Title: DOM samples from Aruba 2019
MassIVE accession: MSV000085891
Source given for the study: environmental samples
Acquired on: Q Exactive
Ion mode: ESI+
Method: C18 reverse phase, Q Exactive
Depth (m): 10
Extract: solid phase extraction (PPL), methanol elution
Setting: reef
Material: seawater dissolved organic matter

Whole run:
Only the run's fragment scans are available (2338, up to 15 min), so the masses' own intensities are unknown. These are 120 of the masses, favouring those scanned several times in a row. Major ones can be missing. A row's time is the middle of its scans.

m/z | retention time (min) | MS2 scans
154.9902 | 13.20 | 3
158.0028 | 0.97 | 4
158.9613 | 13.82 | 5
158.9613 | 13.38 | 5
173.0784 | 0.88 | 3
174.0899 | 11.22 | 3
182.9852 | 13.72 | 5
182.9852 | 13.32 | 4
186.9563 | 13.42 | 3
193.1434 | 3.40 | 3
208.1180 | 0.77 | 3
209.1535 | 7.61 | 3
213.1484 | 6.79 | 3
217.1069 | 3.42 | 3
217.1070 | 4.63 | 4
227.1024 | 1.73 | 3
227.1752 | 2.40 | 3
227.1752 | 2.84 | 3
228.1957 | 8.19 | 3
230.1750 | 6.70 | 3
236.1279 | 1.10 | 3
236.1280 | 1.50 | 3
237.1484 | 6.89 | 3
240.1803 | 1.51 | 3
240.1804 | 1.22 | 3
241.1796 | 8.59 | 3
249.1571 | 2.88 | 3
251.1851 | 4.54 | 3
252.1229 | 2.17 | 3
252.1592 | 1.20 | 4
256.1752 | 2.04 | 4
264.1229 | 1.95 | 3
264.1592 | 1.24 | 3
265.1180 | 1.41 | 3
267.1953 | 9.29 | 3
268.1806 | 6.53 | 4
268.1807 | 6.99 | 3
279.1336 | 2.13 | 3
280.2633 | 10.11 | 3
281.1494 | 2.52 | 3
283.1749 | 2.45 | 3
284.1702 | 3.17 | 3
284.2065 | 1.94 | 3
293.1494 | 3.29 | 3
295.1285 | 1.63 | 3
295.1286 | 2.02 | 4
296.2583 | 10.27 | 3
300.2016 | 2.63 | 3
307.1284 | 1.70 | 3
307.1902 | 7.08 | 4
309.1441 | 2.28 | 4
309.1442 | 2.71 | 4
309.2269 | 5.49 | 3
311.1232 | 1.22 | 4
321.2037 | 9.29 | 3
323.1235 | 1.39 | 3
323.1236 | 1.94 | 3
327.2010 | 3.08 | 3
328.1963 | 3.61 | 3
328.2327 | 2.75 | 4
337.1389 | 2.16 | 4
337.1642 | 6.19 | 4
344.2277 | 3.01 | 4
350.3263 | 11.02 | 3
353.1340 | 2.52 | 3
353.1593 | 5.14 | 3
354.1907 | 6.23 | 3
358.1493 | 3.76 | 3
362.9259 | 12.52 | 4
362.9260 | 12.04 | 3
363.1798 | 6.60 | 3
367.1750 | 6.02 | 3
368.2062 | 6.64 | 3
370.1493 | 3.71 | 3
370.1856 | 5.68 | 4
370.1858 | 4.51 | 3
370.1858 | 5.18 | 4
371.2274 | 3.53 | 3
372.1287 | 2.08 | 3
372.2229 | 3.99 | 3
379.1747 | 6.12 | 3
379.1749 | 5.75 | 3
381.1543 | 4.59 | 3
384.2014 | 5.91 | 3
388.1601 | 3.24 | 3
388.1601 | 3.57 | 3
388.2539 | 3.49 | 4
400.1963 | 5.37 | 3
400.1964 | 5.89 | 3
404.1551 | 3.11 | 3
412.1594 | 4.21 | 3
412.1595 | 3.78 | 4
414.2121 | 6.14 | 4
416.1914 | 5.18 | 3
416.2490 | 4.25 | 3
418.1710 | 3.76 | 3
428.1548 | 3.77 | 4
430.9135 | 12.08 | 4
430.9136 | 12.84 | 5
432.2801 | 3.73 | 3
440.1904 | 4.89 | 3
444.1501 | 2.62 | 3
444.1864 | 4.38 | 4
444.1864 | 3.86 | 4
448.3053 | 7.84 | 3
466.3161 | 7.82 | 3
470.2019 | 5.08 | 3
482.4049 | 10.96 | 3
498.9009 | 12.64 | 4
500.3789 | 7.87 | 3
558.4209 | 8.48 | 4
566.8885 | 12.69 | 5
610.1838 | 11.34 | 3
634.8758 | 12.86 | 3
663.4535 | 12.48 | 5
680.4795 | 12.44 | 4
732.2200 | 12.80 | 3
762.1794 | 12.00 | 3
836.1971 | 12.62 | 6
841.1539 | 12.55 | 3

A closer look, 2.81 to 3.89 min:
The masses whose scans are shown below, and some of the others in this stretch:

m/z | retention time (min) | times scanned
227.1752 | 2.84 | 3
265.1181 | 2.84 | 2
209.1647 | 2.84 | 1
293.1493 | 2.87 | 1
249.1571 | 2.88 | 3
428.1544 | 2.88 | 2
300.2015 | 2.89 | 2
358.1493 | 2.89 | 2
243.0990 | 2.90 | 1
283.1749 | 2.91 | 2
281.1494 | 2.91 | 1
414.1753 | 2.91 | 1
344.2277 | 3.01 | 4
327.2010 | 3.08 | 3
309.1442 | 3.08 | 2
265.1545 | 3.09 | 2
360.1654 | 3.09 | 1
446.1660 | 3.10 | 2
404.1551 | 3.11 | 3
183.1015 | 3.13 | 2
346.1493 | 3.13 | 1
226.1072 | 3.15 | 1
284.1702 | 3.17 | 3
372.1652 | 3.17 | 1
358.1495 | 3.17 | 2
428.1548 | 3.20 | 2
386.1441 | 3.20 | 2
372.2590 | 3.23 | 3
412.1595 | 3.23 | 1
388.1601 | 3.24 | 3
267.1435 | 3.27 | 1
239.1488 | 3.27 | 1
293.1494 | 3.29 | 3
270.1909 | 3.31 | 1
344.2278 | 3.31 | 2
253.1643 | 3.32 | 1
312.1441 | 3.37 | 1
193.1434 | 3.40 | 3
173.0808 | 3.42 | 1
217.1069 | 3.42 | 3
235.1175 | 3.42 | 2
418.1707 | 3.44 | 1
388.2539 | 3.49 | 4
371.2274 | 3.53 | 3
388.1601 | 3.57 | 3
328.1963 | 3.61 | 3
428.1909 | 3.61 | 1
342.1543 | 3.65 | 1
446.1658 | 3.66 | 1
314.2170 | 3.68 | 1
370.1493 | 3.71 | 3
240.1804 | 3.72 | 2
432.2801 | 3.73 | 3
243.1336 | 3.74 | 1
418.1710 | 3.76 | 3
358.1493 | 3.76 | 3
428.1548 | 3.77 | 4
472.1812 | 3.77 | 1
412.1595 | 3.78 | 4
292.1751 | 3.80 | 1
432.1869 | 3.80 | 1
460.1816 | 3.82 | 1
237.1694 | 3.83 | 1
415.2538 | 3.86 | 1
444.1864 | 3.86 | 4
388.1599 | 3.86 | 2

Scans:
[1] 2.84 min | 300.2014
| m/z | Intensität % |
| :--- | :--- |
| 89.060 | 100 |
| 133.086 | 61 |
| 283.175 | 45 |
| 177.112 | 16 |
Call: C12H26O7, seen as [M+NH4]+; assigned to Hexaethylene glycol, OCCOCCOCCOCCOCCOCCO. (p = 0.95). Class: Organooxygen compounds.
Possible structures for C12H26O7 [M+NH4]+ (probability):
- 95% Hexaethylene glycol, OCCOCCOCCOCCOCCOCCO
- 5% other
Annotated peaks:
- 89.060: C4H9O2+
- 133.086: C6H13O3+
- 283.175: C12H27O7+ (loss of NH3)

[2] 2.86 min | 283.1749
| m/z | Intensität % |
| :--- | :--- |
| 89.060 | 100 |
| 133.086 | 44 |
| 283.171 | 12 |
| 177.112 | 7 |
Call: Elutes with scan 1, and together they fit one molecule, C12H26O7, as [M+NH4]+ there and [M+H]+ here. Level 2: Hexaethylene glycol | C12H26O7 | [M+H]+ | OCCOCCOCCOCCOCCOCCO. Belongs to Organic oxygen compounds > Organooxygen compounds.
Annotated peaks:
- 89.060: C4H9O2+
- 133.086: C6H13O3+
- 177.112: C8H17O4+

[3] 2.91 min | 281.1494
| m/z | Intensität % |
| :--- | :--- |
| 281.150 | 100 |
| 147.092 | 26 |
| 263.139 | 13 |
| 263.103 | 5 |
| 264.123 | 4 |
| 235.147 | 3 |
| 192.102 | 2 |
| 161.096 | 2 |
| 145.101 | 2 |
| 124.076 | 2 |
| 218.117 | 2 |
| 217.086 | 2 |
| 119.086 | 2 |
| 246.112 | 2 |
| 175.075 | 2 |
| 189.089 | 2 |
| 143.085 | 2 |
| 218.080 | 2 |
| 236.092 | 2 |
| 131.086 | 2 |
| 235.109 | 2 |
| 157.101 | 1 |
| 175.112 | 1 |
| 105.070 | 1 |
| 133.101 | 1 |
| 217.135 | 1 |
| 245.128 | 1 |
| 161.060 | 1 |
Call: The ion is C14H21N2O4+. (p = 0.94).
Annotated peaks:
- 105.070: C8H9+
- 119.086: C9H11+
- 124.076: C7H10NO+
- 131.086: C10H11+
- 133.101: C10H13+
- 143.085: C11H11+
- 145.101: C11H13+
- 147.092: C9H11N2+
- 157.101: C12H13+
- 161.060: C10H9O2+
- 161.096: C11H13O+
- 175.075: C11H11O2+
- 175.112: C12H15O+
- 192.102: C11H14NO2+ (loss of C3H7NO2)
- 217.086: C13H13O3+
- 236.092: C12H14NO4+ (loss of C2H7N)
- 245.128: C14H17N2O2+ (loss of 2 H2O)
- 246.112: C14H16NO3+ (loss of H2O + NH3)
- 263.139: C14H19N2O3+ (loss of H2O)
- 264.123: C14H18NO4+ (loss of NH3)
- 281.150: C14H21N2O4+ (precursor)

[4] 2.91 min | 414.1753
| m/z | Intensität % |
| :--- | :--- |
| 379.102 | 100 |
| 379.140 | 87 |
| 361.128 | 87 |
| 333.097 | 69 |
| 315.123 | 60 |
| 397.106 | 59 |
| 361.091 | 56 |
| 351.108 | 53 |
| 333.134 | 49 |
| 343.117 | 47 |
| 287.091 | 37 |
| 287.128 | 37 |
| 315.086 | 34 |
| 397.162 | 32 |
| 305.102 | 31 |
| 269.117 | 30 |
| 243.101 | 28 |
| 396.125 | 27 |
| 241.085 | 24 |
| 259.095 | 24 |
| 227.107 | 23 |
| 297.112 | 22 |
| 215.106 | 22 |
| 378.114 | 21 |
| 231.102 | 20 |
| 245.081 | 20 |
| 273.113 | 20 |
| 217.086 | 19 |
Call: Likely formula C19H24O9 ([M+NH4]+, ion C19H28NO9+). (p = 0.95).
Annotated peaks:
- 215.106: C14H15O2+
- 217.086: C13H13O3+
- 227.107: C15H15O2+
- 231.102: C14H15O3+
- 269.117: C17H17O3+
- 273.113: C16H17O4+
- 287.091: C16H15O5+
- 287.128: C17H19O4+
- 297.112: C18H17O4+
- 305.102: C16H17O6+
- 315.086: C17H15O6+
- 315.123: C18H19O5+
- 333.097: C17H17O7+
- 333.134: C18H21O6+
- 343.117: C19H19O6+
- 351.108: C17H19O8+
- 361.128: C19H21O7+ (loss of 2 H2O + NH3)
- 379.140: C19H23O8+ (loss of H2O + NH3)

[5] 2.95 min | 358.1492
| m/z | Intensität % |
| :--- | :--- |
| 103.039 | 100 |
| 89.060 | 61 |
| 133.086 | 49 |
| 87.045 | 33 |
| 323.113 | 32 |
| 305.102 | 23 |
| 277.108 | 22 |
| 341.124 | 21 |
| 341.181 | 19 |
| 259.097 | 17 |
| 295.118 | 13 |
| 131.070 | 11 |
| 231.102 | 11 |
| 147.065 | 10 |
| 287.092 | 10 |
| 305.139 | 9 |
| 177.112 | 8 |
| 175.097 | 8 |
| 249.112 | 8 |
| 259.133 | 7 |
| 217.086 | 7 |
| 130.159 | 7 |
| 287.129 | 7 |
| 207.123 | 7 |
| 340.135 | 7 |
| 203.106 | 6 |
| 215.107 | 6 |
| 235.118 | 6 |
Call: The ion is C16H24NO8+. (p = 1.00).
Annotated peaks:
- 87.045: C4H7O2+
- 89.060: C4H9O2+
- 103.039: C4H7O3+
- 131.070: C6H11O3+
- 133.086: C6H13O3+
- 147.065: C6H11O4+
- 175.097: C8H15O4+
- 177.112: C8H17O4+
- 203.106: C13H15O2+
- 207.123: C9H19O5+
- 215.107: C14H15O2+
- 217.086: C13H13O3+
- 231.102: C14H15O3+
- 235.118: C10H19O6+
- 249.112: C14H17O4+
- 259.097: C15H15O4+
- 277.108: C15H17O5+
- 287.092: C16H15O5+
- 295.118: C15H19O6+ (loss of CH5NO2)
- 305.102: C16H17O6+ (loss of 2 H2O + NH3)
- 323.113: C16H19O7+ (loss of H2O + NH3)
- 341.124: C16H21O8+ (loss of NH3)

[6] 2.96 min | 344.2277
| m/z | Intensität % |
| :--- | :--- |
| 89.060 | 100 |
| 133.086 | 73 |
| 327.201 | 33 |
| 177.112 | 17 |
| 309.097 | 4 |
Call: C14H30O8, seen as [M+NH4]+; assigned to heptaethylene glycol, OCCOCCOCCOCCOCCOCCOCCO. (p = 0.95). Class: Organooxygen compounds.
Possible structures for C14H30O8 [M+NH4]+ (probability):
- 95% heptaethylene glycol, OCCOCCOCCOCCOCCOCCOCCO
- 5% other
Annotated peaks:
- 89.060: C4H9O2+
- 133.086: C6H13O3+
- 177.112: C8H17O4+
- 327.201: C14H31O8+ (loss of NH3)

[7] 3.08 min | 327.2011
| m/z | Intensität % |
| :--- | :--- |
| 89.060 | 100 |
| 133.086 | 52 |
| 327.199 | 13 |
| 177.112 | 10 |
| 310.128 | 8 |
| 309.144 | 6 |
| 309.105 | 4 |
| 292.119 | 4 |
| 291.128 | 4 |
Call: Comes out with scan 6, and the two masses fit one molecule, C14H30O8, as [M+NH4]+ there and [M+H]+ here. Likely heptaethylene glycol, OCCOCCOCCOCCOCCOCCOCCO or a close isomer (C14H30O8, [M+H]+). (p = 0.70).
Possible structures for C14H30O8 [M+H]+ (probability):
- 14% heptaethylene glycol, OCCOCCOCCOCCOCCOCCOCCO
- 86% other
Annotated peaks:
- 89.060: C4H9O2+
- 133.086: C6H13O3+
- 177.112: C8H17O4+
- 327.199: C14H31O8+ (precursor)

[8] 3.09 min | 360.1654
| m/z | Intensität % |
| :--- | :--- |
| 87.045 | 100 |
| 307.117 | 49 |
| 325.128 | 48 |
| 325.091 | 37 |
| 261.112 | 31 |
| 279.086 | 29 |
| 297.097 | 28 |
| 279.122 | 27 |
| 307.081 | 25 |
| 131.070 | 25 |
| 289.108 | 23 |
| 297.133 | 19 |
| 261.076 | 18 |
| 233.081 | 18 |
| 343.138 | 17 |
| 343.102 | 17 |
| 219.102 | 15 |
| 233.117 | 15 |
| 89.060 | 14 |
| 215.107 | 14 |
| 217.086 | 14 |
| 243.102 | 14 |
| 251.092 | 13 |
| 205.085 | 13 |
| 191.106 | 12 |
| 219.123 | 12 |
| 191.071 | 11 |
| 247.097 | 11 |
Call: Likely formula C16H22O8 ([M+NH4]+, ion C16H26NO8+). (p = 0.98).
Annotated peaks:
- 87.045: C4H7O2+
- 89.060: C4H9O2+
- 131.070: C6H11O3+
- 191.071: C11H11O3+
- 191.106: C12H15O2+
- 215.107: C14H15O2+
- 217.086: C13H13O3+
- 219.102: C13H15O3+
- 219.123: C10H19O5+
- 233.081: C13H13O4+
- 233.117: C14H17O3+
- 243.102: C15H15O3+
- 247.097: C14H15O4+
- 251.092: C13H15O5+
- 261.076: C14H13O5+
- 261.112: C15H17O4+
- 279.086: C14H15O6+
- 279.122: C15H19O5+
- 289.108: C16H17O5+
- 297.097: C14H17O7+
- 297.133: C15H21O6+ (loss of CH5NO2)
- 307.117: C16H19O6+ (loss of 2 H2O + NH3)
- 325.128: C16H21O7+ (loss of H2O + NH3)
- 343.138: C16H23O8+ (loss of NH3)

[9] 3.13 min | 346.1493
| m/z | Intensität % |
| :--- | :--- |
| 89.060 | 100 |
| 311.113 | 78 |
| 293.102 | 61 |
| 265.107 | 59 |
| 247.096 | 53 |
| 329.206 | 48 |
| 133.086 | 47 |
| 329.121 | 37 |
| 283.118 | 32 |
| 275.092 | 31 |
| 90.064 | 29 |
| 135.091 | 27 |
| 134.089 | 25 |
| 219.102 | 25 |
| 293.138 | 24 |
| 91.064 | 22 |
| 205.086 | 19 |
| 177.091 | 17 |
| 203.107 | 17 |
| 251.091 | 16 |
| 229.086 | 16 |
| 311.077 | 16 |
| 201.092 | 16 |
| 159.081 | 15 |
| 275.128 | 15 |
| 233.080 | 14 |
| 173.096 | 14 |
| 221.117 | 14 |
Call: Likely formula C15H20O8 ([M+NH4]+, ion C15H24NO8+). (p = 1.00).
Annotated peaks:
- 89.060: C4H9O2+
- 133.086: C6H13O3+
- 159.081: C11H11O+
- 173.096: C12H13O+
- 177.091: C11H13O2+
- 201.092: C13H13O2+
- 203.107: C13H15O2+
- 205.086: C12H13O3+
- 219.102: C13H15O3+
- 221.117: C13H17O3+
- 229.086: C14H13O3+
- 233.080: C13H13O4+
- 247.096: C14H15O4+
- 251.091: C13H15O5+
- 265.107: C14H17O5+
- 275.092: C15H15O5+
- 283.118: C14H19O6+ (loss of CH5NO2)
- 293.102: C15H17O6+ (loss of 2 H2O + NH3)
- 311.113: C15H19O7+ (loss of H2O + NH3)

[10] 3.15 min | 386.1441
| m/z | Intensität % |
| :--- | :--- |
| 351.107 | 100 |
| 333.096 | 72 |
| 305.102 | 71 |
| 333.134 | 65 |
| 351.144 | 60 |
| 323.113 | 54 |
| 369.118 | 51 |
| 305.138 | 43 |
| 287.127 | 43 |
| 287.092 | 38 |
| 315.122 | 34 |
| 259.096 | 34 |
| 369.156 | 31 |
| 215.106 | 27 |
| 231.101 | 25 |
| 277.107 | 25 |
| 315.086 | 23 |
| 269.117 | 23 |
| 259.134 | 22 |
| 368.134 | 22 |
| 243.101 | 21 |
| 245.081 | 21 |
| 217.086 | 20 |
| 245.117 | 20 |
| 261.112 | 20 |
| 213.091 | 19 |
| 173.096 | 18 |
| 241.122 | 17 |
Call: The ion is C17H24NO9+. (p = 1.00).
Annotated peaks:
- 173.096: C12H13O+
- 213.091: C14H13O2+
- 215.106: C14H15O2+
- 217.086: C13H13O3+
- 231.101: C14H15O3+
- 241.122: C16H17O2+
- 245.081: C14H13O4+
- 245.117: C15H17O3+
- 259.096: C15H15O4+
- 259.134: C16H19O3+
- 261.112: C15H17O4+
- 277.107: C15H17O5+
- 287.092: C16H15O5+
- 305.102: C16H17O6+
- 315.086: C17H15O6+
- 323.113: C16H19O7+ (loss of CH5NO2)
- 333.096: C17H17O7+ (loss of 2 H2O + NH3)
- 351.107: C17H19O8+ (loss of H2O + NH3)
- 368.134: C17H22NO8+ (loss of H2O)
- 369.118: C17H21O9+ (loss of NH3)

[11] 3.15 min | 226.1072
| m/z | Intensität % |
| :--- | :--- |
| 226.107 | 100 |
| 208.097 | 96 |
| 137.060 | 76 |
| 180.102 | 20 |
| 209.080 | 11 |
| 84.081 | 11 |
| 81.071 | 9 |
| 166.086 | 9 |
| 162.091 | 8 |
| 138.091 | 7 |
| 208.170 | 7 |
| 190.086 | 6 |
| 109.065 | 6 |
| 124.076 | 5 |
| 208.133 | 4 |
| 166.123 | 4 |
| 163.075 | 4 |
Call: Likely formula C11H15NO4 ([M+H]+, ion C11H16NO4+). (p = 0.89).
Annotated peaks:
- 81.071: C6H9+
- 84.081: C5H10N+
- 109.065: C7H9O+
- 124.076: C7H10NO+
- 137.060: C8H9O2+ (loss of C3H7NO2)
- 138.091: C8H12NO+ (loss of C3H4O3)
- 162.091: C10H12NO+ (loss of CH2O2 + H2O)
- 163.075: C10H11O2+ (loss of CH5NO2)
- 166.086: C9H12NO2+ (loss of C2H4O2)
- 180.102: C10H14NO2+ (loss of CH2O2)
- 190.086: C11H12NO2+ (loss of 2 H2O)
- 208.097: C11H14NO3+ (loss of H2O)
- 209.080: C11H13O4+ (loss of NH3)
- 226.107: C11H16NO4+ (precursor)

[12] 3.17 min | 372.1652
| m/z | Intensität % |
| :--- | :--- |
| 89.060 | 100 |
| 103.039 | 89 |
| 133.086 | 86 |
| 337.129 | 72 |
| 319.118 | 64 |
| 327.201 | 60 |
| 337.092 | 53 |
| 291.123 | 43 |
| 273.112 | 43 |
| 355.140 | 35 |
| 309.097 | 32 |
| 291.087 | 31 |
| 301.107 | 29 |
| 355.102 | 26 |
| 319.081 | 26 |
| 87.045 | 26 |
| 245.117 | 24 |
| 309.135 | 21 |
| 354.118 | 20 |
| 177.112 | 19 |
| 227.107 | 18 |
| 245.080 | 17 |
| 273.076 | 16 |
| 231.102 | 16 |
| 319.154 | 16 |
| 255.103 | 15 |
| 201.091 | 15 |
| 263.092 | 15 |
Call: Likely formula C17H22O8 ([M+NH4]+, ion C17H26NO8+). (p = 0.99).
Annotated peaks:
- 87.045: C4H7O2+
- 89.060: C4H9O2+
- 103.039: C4H7O3+
- 133.086: C6H13O3+
- 177.112: C8H17O4+
- 201.091: C13H13O2+
- 227.107: C15H15O2+
- 231.102: C14H15O3+
- 245.080: C14H13O4+
- 245.117: C15H17O3+
- 263.092: C14H15O5+
- 273.076: C15H13O5+
- 273.112: C16H17O4+
- 291.087: C15H15O6+
- 291.123: C16H19O5+
- 301.107: C17H17O5+
- 309.097: C15H17O7+
- 319.118: C17H19O6+ (loss of 2 H2O + NH3)
- 337.129: C17H21O7+ (loss of H2O + NH3)
- 355.140: C17H23O8+ (loss of NH3)

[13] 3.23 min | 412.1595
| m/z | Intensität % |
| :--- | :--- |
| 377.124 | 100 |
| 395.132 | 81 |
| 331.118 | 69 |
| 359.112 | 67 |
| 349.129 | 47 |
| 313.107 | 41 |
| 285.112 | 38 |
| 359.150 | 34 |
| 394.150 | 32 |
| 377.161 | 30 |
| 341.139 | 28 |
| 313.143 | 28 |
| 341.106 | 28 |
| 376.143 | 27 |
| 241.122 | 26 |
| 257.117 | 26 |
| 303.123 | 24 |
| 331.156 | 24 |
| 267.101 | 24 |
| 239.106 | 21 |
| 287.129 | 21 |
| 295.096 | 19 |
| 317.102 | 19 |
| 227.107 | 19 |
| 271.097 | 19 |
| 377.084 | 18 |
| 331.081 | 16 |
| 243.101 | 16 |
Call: The ion is C19H26NO9+. (p = 1.00).
Annotated peaks:
- 227.107: C15H15O2+
- 239.106: C16H15O2+
- 241.122: C16H17O2+
- 243.101: C15H15O3+
- 257.117: C16H17O3+
- 267.101: C17H15O3+
- 271.097: C16H15O4+
- 285.112: C17H17O4+
- 287.129: C17H19O4+
- 295.096: C18H15O4+
- 303.123: C17H19O5+
- 313.107: C18H17O5+
- 317.102: C17H17O6+
- 331.081: C17H15O7+
- 331.118: C18H19O6+
- 349.129: C18H21O7+ (loss of CH5NO2)
- 359.112: C19H19O7+ (loss of 2 H2O + NH3)
- 377.124: C19H21O8+ (loss of H2O + NH3)
- 394.150: C19H24NO8+ (loss of H2O)

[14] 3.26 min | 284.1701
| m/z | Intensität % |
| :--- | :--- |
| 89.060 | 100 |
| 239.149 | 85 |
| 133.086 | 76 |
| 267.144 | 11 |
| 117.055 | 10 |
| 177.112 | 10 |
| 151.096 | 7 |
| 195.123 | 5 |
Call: Likely formula C11H22O7 ([M+NH4]+, ion C11H26NO7+). (p = 0.99).
Possible structures for C11H22O7 [M+NH4]+ (probability):
- 21% O=COCCOCCOCCOCCOCCO (in silico)
- 79% other
Annotated peaks:
- 89.060: C4H9O2+
- 117.055: C5H9O3+
- 133.086: C6H13O3+
- 151.096: C6H15O4+
- 177.112: C8H17O4+
- 195.123: C8H19O5+ (loss of C3H7NO2)
- 239.149: C10H23O6+ (loss of CH3NO)
- 267.144: C11H23O7+ (loss of NH3)

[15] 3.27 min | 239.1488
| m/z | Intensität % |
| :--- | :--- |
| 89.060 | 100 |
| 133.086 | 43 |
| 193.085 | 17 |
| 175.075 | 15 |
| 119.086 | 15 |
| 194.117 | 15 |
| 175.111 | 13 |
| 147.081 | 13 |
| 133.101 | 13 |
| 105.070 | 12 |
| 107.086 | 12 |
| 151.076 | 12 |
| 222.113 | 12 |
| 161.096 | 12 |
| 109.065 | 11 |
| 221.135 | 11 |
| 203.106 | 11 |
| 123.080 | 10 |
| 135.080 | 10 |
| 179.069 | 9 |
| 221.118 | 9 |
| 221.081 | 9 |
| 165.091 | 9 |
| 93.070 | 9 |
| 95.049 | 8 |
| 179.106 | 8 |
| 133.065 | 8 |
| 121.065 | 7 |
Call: The ion is C10H23O6+. (p = 0.91).
Possible structures for C10H22O6 [M+H]+ (probability):
- 43% pentaethylene glycol, OCCOCCOCCOCCOCCO
- 57% other
Annotated peaks:
- 89.060: C4H9O2+
- 93.070: C7H9+
- 95.049: C6H7O+
- 105.070: C8H9+
- 107.086: C8H11+
- 109.065: C7H9O+
- 119.086: C9H11+
- 121.065: C8H9O+
- 123.080: C8H11O+
- 133.086: C6H13O3+
- 135.080: C9H11O+
- 151.076: C9H11O2+

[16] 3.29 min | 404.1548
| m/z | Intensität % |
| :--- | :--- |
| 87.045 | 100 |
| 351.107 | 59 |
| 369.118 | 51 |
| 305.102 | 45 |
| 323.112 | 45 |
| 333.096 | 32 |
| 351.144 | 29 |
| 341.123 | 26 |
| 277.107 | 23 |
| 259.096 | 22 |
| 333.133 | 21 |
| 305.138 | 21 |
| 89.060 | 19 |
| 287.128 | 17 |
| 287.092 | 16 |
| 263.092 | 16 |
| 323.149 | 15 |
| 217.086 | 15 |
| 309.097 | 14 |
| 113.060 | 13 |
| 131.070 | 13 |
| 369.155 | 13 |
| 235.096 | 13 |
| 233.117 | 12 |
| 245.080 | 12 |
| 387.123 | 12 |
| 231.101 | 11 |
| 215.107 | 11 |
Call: Likely formula C17H22O10 ([M+NH4]+, ion C17H26NO10+). (p = 0.99).
Annotated peaks:
- 87.045: C4H7O2+
- 89.060: C4H9O2+
- 113.060: C6H9O2+
- 131.070: C6H11O3+
- 215.107: C14H15O2+
- 217.086: C13H13O3+
- 231.101: C14H15O3+
- 233.117: C14H17O3+
- 235.096: C13H15O4+
- 245.080: C14H13O4+
- 259.096: C15H15O4+
- 263.092: C14H15O5+
- 277.107: C15H17O5+
- 287.092: C16H15O5+
- 305.102: C16H17O6+
- 309.097: C15H17O7+
- 323.112: C16H19O7+
- 341.123: C16H21O8+ (loss of CH5NO2)
- 351.107: C17H19O8+ (loss of 2 H2O + NH3)
- 369.118: C17H21O9+ (loss of H2O + NH3)

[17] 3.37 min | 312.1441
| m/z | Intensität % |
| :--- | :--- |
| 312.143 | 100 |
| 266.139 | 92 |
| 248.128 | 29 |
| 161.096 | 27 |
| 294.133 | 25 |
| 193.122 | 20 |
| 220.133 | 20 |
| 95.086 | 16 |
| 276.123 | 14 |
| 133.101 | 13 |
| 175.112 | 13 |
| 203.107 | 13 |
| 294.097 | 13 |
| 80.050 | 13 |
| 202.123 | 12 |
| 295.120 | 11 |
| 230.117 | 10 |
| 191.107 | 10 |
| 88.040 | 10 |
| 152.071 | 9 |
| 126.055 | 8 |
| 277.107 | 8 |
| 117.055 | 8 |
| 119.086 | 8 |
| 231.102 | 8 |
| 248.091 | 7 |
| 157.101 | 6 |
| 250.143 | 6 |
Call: [M+H]+ of C15H21NO6. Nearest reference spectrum 3-Pyrrolidineacetic acid, 2-carboxy-4-[(1Z,3E,5R)-5-carboxy-1-methyl-1,3-hexadien-1-yl]-, (2S,3S,4S)-, C(C)(=CC=CC(C)C(=O)O)C1CNC(C(=O)O)C1CC(=O)O; the fit is partial, so an isomer is as likely.
Annotated peaks:
- 80.050: C5H6N+
- 88.040: C3H6NO2+
- 95.086: C7H11+
- 119.086: C9H11+
- 126.055: C6H8NO2+
- 133.101: C10H13+
- 152.071: C8H10NO2+
- 157.101: C12H13+
- 161.096: C11H13O+
- 175.112: C12H15O+
- 191.107: C12H15O2+
- 193.122: C12H17O2+
- 202.123: C13H16NO+
- 203.107: C13H15O2+
- 220.133: C13H18NO2+ (loss of C2H4O4)
- 230.117: C14H16NO2+
- 231.102: C14H15O3+
- 248.128: C14H18NO3+ (loss of CH2O2 + H2O)
- 266.139: C14H20NO4+ (loss of CH2O2)
- 276.123: C15H18NO4+ (loss of 2 H2O)
- 312.143: C15H22NO6+ (precursor)

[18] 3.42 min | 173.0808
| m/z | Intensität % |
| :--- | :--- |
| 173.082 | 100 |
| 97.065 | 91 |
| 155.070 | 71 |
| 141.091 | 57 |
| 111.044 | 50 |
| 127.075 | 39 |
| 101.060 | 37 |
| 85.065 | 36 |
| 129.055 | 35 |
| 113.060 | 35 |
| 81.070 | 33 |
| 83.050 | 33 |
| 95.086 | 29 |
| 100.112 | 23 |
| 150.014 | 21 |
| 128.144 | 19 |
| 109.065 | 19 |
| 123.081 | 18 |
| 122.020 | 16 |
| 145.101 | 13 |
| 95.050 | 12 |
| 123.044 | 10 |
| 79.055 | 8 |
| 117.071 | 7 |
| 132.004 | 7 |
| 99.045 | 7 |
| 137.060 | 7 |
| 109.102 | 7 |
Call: The ion is C8H13O4+. Possibly formed in the source. (p = 1.00).
Annotated peaks:
- 79.055: C6H7+ (loss of C2H6O4)
- 81.070: C6H9+ (loss of C2H4O4)
- 83.050: C5H7O+ (loss of C3H6O3)
- 85.065: C5H9O+ (loss of C3H4O3)
- 95.050: C6H7O+ (loss of C2H6O3)
- 95.086: C7H11+ (loss of CH2O4)
- 97.065: C6H9O+ (loss of C2H4O3)
- 99.045: C5H7O2+ (loss of C3H6O2)
- 101.060: C5H9O2+ (loss of C3H4O2)
- 109.065: C7H9O+ (loss of CH2O2 + H2O)
- 111.044: C6H7O2+ (loss of C2H6O2)
- 113.060: C6H9O2+ (loss of C2H4O2)
- 123.044: C7H7O2+
- 127.075: C7H11O2+ (loss of CH2O2)
- 129.055: C6H9O3+ (loss of C2H4O)
- 137.060: C8H9O2+ (loss of 2 H2O)
- 155.070: C8H11O3+ (loss of H2O)
- 173.082: C8H13O4+ (precursor)

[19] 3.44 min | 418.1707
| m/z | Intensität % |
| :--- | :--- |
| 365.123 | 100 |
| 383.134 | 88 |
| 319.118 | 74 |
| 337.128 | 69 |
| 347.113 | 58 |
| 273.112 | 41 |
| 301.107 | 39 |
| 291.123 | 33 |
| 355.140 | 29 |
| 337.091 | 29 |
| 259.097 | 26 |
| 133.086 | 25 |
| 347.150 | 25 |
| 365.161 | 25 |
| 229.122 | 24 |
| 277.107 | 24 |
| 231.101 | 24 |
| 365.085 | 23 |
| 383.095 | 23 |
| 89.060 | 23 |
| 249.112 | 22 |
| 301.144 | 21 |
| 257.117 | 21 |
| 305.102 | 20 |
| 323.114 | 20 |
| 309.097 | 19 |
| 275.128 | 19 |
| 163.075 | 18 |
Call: Likely formula C18H24O10 ([M+NH4]+, ion C18H28NO10+). (p = 0.91).
Annotated peaks:
- 89.060: C4H9O2+
- 133.086: C6H13O3+
- 163.075: C10H11O2+
- 229.122: C15H17O2+
- 249.112: C14H17O4+
- 257.117: C16H17O3+
- 259.097: C15H15O4+
- 273.112: C16H17O4+
- 275.128: C16H19O4+
- 277.107: C15H17O5+
- 291.123: C16H19O5+
- 301.107: C17H17O5+
- 305.102: C16H17O6+
- 309.097: C15H17O7+
- 319.118: C17H19O6+
- 323.114: C16H19O7+
- 337.128: C17H21O7+
- 347.113: C18H19O7+
- 355.140: C17H23O8+ (loss of CH5NO2)
- 365.123: C18H21O8+ (loss of 2 H2O + NH3)
- 383.134: C18H23O9+ (loss of H2O + NH3)

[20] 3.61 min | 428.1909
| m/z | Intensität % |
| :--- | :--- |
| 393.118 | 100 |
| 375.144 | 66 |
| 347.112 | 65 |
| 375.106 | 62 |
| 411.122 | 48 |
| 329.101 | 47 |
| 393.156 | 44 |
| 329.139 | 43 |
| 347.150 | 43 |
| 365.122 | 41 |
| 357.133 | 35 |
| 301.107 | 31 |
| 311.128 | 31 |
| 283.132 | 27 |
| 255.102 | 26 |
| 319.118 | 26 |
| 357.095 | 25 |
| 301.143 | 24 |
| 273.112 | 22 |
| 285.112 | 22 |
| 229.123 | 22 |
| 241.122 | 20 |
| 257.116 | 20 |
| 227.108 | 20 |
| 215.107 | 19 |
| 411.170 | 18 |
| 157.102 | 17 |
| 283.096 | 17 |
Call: Likely formula C20H26O9 ([M+NH4]+, ion C20H30NO9+). (p = 0.95).
Annotated peaks:
- 157.102: C12H13+
- 215.107: C14H15O2+
- 227.108: C15H15O2+
- 229.123: C15H17O2+
- 283.096: C17H15O4+
- 283.132: C18H19O3+
- 285.112: C17H17O4+
- 301.107: C17H17O5+
- 301.143: C18H21O4+
- 311.128: C19H19O4+
- 319.118: C17H19O6+
- 329.101: C18H17O6+
- 329.139: C19H21O5+
- 347.112: C18H19O7+
- 347.150: C19H23O6+
- 357.133: C20H21O6+
- 365.122: C18H21O8+
- 375.144: C20H23O7+ (loss of 2 H2O + NH3)

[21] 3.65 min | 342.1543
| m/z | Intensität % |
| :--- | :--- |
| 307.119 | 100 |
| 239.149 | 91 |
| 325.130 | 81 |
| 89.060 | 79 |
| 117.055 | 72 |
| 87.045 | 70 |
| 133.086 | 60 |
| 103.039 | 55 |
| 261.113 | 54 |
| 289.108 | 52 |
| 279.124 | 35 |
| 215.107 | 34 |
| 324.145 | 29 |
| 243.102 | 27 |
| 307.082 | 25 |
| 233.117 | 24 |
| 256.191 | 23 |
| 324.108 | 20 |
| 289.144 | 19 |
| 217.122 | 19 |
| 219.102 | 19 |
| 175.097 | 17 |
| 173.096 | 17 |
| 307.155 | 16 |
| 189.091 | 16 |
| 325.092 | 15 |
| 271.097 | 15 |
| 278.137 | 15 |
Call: The ion is C16H24NO7+. (p = 1.00).
Annotated peaks:
- 87.045: C4H7O2+
- 89.060: C4H9O2+
- 103.039: C4H7O3+
- 117.055: C5H9O3+
- 133.086: C6H13O3+
- 173.096: C12H13O+
- 175.097: C8H15O4+
- 189.091: C12H13O2+
- 215.107: C14H15O2+
- 217.122: C14H17O2+
- 219.102: C13H15O3+
- 233.117: C14H17O3+
- 243.102: C15H15O3+
- 261.113: C15H17O4+
- 271.097: C16H15O4+
- 279.124: C15H19O5+ (loss of CH5NO2)
- 289.108: C16H17O5+ (loss of 2 H2O + NH3)
- 307.119: C16H19O6+ (loss of H2O + NH3)
- 324.145: C16H22NO6+ (loss of H2O)

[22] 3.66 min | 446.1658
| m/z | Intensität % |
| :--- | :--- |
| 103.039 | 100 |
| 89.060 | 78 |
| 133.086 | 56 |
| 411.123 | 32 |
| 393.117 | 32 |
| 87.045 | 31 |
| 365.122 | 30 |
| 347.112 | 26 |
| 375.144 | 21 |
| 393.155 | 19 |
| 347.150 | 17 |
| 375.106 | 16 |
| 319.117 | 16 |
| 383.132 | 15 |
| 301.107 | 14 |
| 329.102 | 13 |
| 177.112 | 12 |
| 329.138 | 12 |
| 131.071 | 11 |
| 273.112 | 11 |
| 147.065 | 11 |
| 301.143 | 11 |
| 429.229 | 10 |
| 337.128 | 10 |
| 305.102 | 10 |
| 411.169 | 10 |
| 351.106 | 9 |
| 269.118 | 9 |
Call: Likely formula C19H24O11 ([M+NH4]+, ion C19H28NO11+). (p = 0.91).
Annotated peaks:
- 87.045: C4H7O2+
- 89.060: C4H9O2+
- 103.039: C4H7O3+
- 131.071: C6H11O3+
- 133.086: C6H13O3+
- 147.065: C6H11O4+
- 177.112: C8H17O4+
- 269.118: C17H17O3+
- 273.112: C16H17O4+
- 301.107: C17H17O5+
- 305.102: C16H17O6+
- 319.117: C17H19O6+
- 329.102: C18H17O6+
- 337.128: C17H21O7+
- 347.112: C18H19O7+
- 365.122: C18H21O8+

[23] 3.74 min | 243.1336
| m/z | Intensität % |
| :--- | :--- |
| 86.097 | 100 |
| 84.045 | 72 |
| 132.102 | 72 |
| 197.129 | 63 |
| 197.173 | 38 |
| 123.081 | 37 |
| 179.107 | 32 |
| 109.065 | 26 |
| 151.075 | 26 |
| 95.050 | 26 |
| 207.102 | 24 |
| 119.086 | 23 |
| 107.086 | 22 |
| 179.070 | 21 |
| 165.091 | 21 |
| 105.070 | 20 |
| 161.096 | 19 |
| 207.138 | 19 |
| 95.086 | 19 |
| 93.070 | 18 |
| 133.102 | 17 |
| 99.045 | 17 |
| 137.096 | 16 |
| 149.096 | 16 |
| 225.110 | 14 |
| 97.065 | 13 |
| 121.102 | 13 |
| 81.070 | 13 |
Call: Tentative composition C11H19N2O4+. (p = 0.84). Class: Carboxylic acids and derivatives.
Possible structures for C11H18N2O4 [M+H]+ (probability):
- 11% Pyroglutamylleucine, CC(C)CC(NC(=O)C1CCC(=O)N1)C(=O)O
- 5% PyroglutamylIsoleucine, CCC(C)C(NC(=O)C1CCC(=O)N1)C(=O)O
- 84% other
Annotated peaks:
- 81.070: C6H9+
- 84.045: C4H6NO+
- 86.097: C5H12N+
- 93.070: C7H9+
- 95.050: C6H7O+
- 95.086: C7H11+
- 97.065: C6H9O+
- 99.045: C5H7O2+
- 105.070: C8H9+
- 107.086: C8H11+
- 109.065: C7H9O+
- 119.086: C9H11+
- 121.102: C9H13+
- 123.081: C8H11O+
- 132.102: C6H14NO2+
- 133.102: C10H13+
- 137.096: C9H13O+
- 149.096: C10H13O+ (loss of CH6N2O3)
- 151.075: C9H11O2+ (loss of C2H8N2O2)
- 165.091: C10H13O2+ (loss of CH6N2O2)
- 179.070: C10H11O3+
- 197.129: C10H17N2O2+ (loss of CH2O2)

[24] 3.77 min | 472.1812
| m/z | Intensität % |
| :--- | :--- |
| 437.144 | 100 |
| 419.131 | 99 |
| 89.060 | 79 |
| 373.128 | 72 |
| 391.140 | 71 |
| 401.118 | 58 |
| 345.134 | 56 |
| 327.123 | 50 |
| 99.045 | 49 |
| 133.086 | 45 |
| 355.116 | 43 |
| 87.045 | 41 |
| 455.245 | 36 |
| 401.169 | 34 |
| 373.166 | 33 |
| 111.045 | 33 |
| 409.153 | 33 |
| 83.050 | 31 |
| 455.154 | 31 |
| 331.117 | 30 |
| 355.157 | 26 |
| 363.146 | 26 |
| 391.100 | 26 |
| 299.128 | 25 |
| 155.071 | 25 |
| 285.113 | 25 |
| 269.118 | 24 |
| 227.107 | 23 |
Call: The ion is C21H30NO11+. (p = 0.99).
Annotated peaks:
- 83.050: C5H7O+
- 87.045: C4H7O2+
- 89.060: C4H9O2+
- 99.045: C5H7O2+
- 111.045: C6H7O2+
- 133.086: C6H13O3+
- 155.071: C8H11O3+
- 227.107: C15H15O2+
- 299.128: C18H19O4+
- 327.123: C19H19O5+
- 331.117: C18H19O6+
- 345.134: C19H21O6+
- 373.128: C20H21O7+
- 391.140: C20H23O8+
- 401.169: C18H27NO9+•
- 437.144: C21H25O10+ (loss of H2O + NH3)
- 455.154: C21H27O11+ (loss of NH3)

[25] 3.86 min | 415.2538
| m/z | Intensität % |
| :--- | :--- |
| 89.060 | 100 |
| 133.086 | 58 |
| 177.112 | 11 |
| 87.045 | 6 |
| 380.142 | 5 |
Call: [M+H]+ of C18H38O10. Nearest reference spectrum Nonaethylene glycol, OCCOCCOCCOCCOCCOCCOCCOCCOCCO; the fit is partial, so an isomer is as likely. Belongs to Organooxygen compounds.
Annotated peaks:
- 87.045: C4H7O2+
- 89.060: C4H9O2+
- 133.086: C6H13O3+
- 177.112: C8H17O4+

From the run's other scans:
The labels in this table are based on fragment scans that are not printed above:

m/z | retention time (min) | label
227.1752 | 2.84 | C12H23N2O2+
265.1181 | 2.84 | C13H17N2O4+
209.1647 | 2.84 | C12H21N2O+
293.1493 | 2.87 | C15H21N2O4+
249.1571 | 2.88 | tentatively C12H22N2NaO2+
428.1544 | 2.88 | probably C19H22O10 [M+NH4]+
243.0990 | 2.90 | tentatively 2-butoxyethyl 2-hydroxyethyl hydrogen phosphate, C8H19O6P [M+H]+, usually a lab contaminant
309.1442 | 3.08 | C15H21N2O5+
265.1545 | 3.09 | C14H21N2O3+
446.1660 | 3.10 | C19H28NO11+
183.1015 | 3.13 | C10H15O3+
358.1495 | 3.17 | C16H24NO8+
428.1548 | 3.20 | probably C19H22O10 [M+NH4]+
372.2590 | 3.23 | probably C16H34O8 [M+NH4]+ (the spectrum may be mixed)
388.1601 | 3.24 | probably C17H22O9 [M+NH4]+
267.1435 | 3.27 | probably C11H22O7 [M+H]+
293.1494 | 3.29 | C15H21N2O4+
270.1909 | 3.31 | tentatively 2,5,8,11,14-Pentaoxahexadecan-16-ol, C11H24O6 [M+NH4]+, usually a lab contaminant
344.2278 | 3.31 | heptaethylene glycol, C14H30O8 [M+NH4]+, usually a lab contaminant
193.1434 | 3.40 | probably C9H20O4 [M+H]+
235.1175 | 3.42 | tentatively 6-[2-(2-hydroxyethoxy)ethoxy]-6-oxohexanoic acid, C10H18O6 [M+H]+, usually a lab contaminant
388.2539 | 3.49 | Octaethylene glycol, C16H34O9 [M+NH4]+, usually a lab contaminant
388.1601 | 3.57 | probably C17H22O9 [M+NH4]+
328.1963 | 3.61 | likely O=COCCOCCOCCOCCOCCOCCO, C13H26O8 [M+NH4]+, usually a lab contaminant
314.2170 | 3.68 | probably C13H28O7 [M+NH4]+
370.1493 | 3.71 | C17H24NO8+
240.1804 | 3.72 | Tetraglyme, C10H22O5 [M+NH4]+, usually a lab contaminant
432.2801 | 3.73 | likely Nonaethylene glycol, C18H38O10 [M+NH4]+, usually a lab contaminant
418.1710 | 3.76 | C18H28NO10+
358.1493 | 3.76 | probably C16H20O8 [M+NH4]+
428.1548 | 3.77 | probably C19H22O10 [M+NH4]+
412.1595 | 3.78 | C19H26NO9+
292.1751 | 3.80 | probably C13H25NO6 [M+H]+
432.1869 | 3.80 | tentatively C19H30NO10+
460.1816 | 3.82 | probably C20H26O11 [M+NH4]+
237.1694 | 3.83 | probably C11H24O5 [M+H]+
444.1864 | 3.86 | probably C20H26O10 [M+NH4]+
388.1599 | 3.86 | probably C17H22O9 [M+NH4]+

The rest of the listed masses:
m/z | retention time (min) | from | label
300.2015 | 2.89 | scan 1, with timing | probably [M+NH4]+ of the molecule that gives 283.1749 (putatively Hexaethylene glycol), usually a lab contaminant
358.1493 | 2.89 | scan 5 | C16H24NO8+
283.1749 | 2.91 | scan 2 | putatively Hexaethylene glycol, C12H26O7 [M+H]+, usually a lab contaminant
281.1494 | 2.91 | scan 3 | C14H21N2O4+
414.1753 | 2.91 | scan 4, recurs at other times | probably C19H24O9 [M+NH4]+ (perhaps background, or a peak's tail)
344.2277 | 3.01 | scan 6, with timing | probably [M+NH4]+ of the molecule that gives 327.2010 (likely heptaethylene glycol or an isomer), usually a lab contaminant
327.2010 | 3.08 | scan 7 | likely heptaethylene glycol or an isomer, C14H30O8 [M+H]+, usually a lab contaminant
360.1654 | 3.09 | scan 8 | probably C16H22O8 [M+NH4]+
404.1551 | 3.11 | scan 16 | probably C17H22O10 [M+NH4]+
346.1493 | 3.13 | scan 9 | probably C15H20O8 [M+NH4]+
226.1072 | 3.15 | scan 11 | probably C11H15NO4 [M+H]+
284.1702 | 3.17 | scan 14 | probably C11H22O7 [M+NH4]+, in a PEG-type series, so probably a contaminant
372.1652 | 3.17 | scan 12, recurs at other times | probably C17H22O8 [M+NH4]+ (perhaps background, or a peak's tail)
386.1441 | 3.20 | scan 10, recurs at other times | C17H24NO9+ (perhaps background, or a peak's tail)
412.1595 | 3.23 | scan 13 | C19H26NO9+
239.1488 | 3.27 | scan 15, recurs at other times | C10H23O6+ (perhaps background, or a peak's tail)
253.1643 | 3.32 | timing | probably [M+H]+ of the molecule that gives 270.1909 (tentatively 2,5,8,11,14-Pentaoxahexadecan-16-ol), usually a lab contaminant
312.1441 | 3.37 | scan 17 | tentatively 3-Pyrrolidineacetic acid, 2-carboxy-4-[(1Z,3E,5R)-5-carboxy-1-methyl-1,3-hexadien-1-yl]-, (2S,3S,4S)- or an isomer, C15H21NO6 [M+H]+
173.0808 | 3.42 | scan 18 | C8H13O4+
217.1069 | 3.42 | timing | probably [M+H-H2O]+ of the molecule that gives 235.1175 (C10H18O6), usually a lab contaminant
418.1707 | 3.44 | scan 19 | probably C18H24O10 [M+NH4]+
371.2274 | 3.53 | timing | probably [M+H]+ of the molecule that gives 388.2539 (Octaethylene glycol), usually a lab contaminant
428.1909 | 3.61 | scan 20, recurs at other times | probably C20H26O9 [M+NH4]+ (perhaps background, or a peak's tail)
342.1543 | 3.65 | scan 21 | C16H24NO7+
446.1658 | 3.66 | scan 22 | probably C19H24O11 [M+NH4]+
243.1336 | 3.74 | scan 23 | tentatively C11H19N2O4+
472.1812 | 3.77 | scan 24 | C21H30NO11+
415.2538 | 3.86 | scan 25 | tentatively Nonaethylene glycol or an isomer, C18H38O10 [M+H]+, usually a lab contaminant

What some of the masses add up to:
- At 2.91 min, 2 masses probably come from one molecule, putatively Hexaethylene glycol (C12H26O7), usually a lab contaminant: 283.1749 [M+H]+ and 300.2015 [M+NH4]+.
- At 3.08 min, 2 masses probably come from one molecule, likely heptaethylene glycol or an isomer (C14H30O8), usually a lab contaminant: 327.2010 [M+H]+ and 344.2277 [M+NH4]+.
- At 3.31 min, 2 masses probably come from one molecule, tentatively 2,5,8,11,14-Pentaoxahexadecan-16-ol (C11H24O6), usually a lab contaminant: 270.1909 [M+NH4]+ and 253.1643 [M+H]+.
- At 3.42 min, 2 masses probably come from one molecule, tentatively 6-[2-(2-hydroxyethoxy)ethoxy]-6-oxohexanoic acid (C10H18O6), usually a lab contaminant: 235.1175 [M+H]+ and 217.1069 [M+H-H2O]+.
- At 3.49 min, 2 masses probably come from one molecule, Octaethylene glycol (C16H34O9), usually a lab contaminant: 388.2539 [M+NH4]+ and 371.2274 [M+H]+.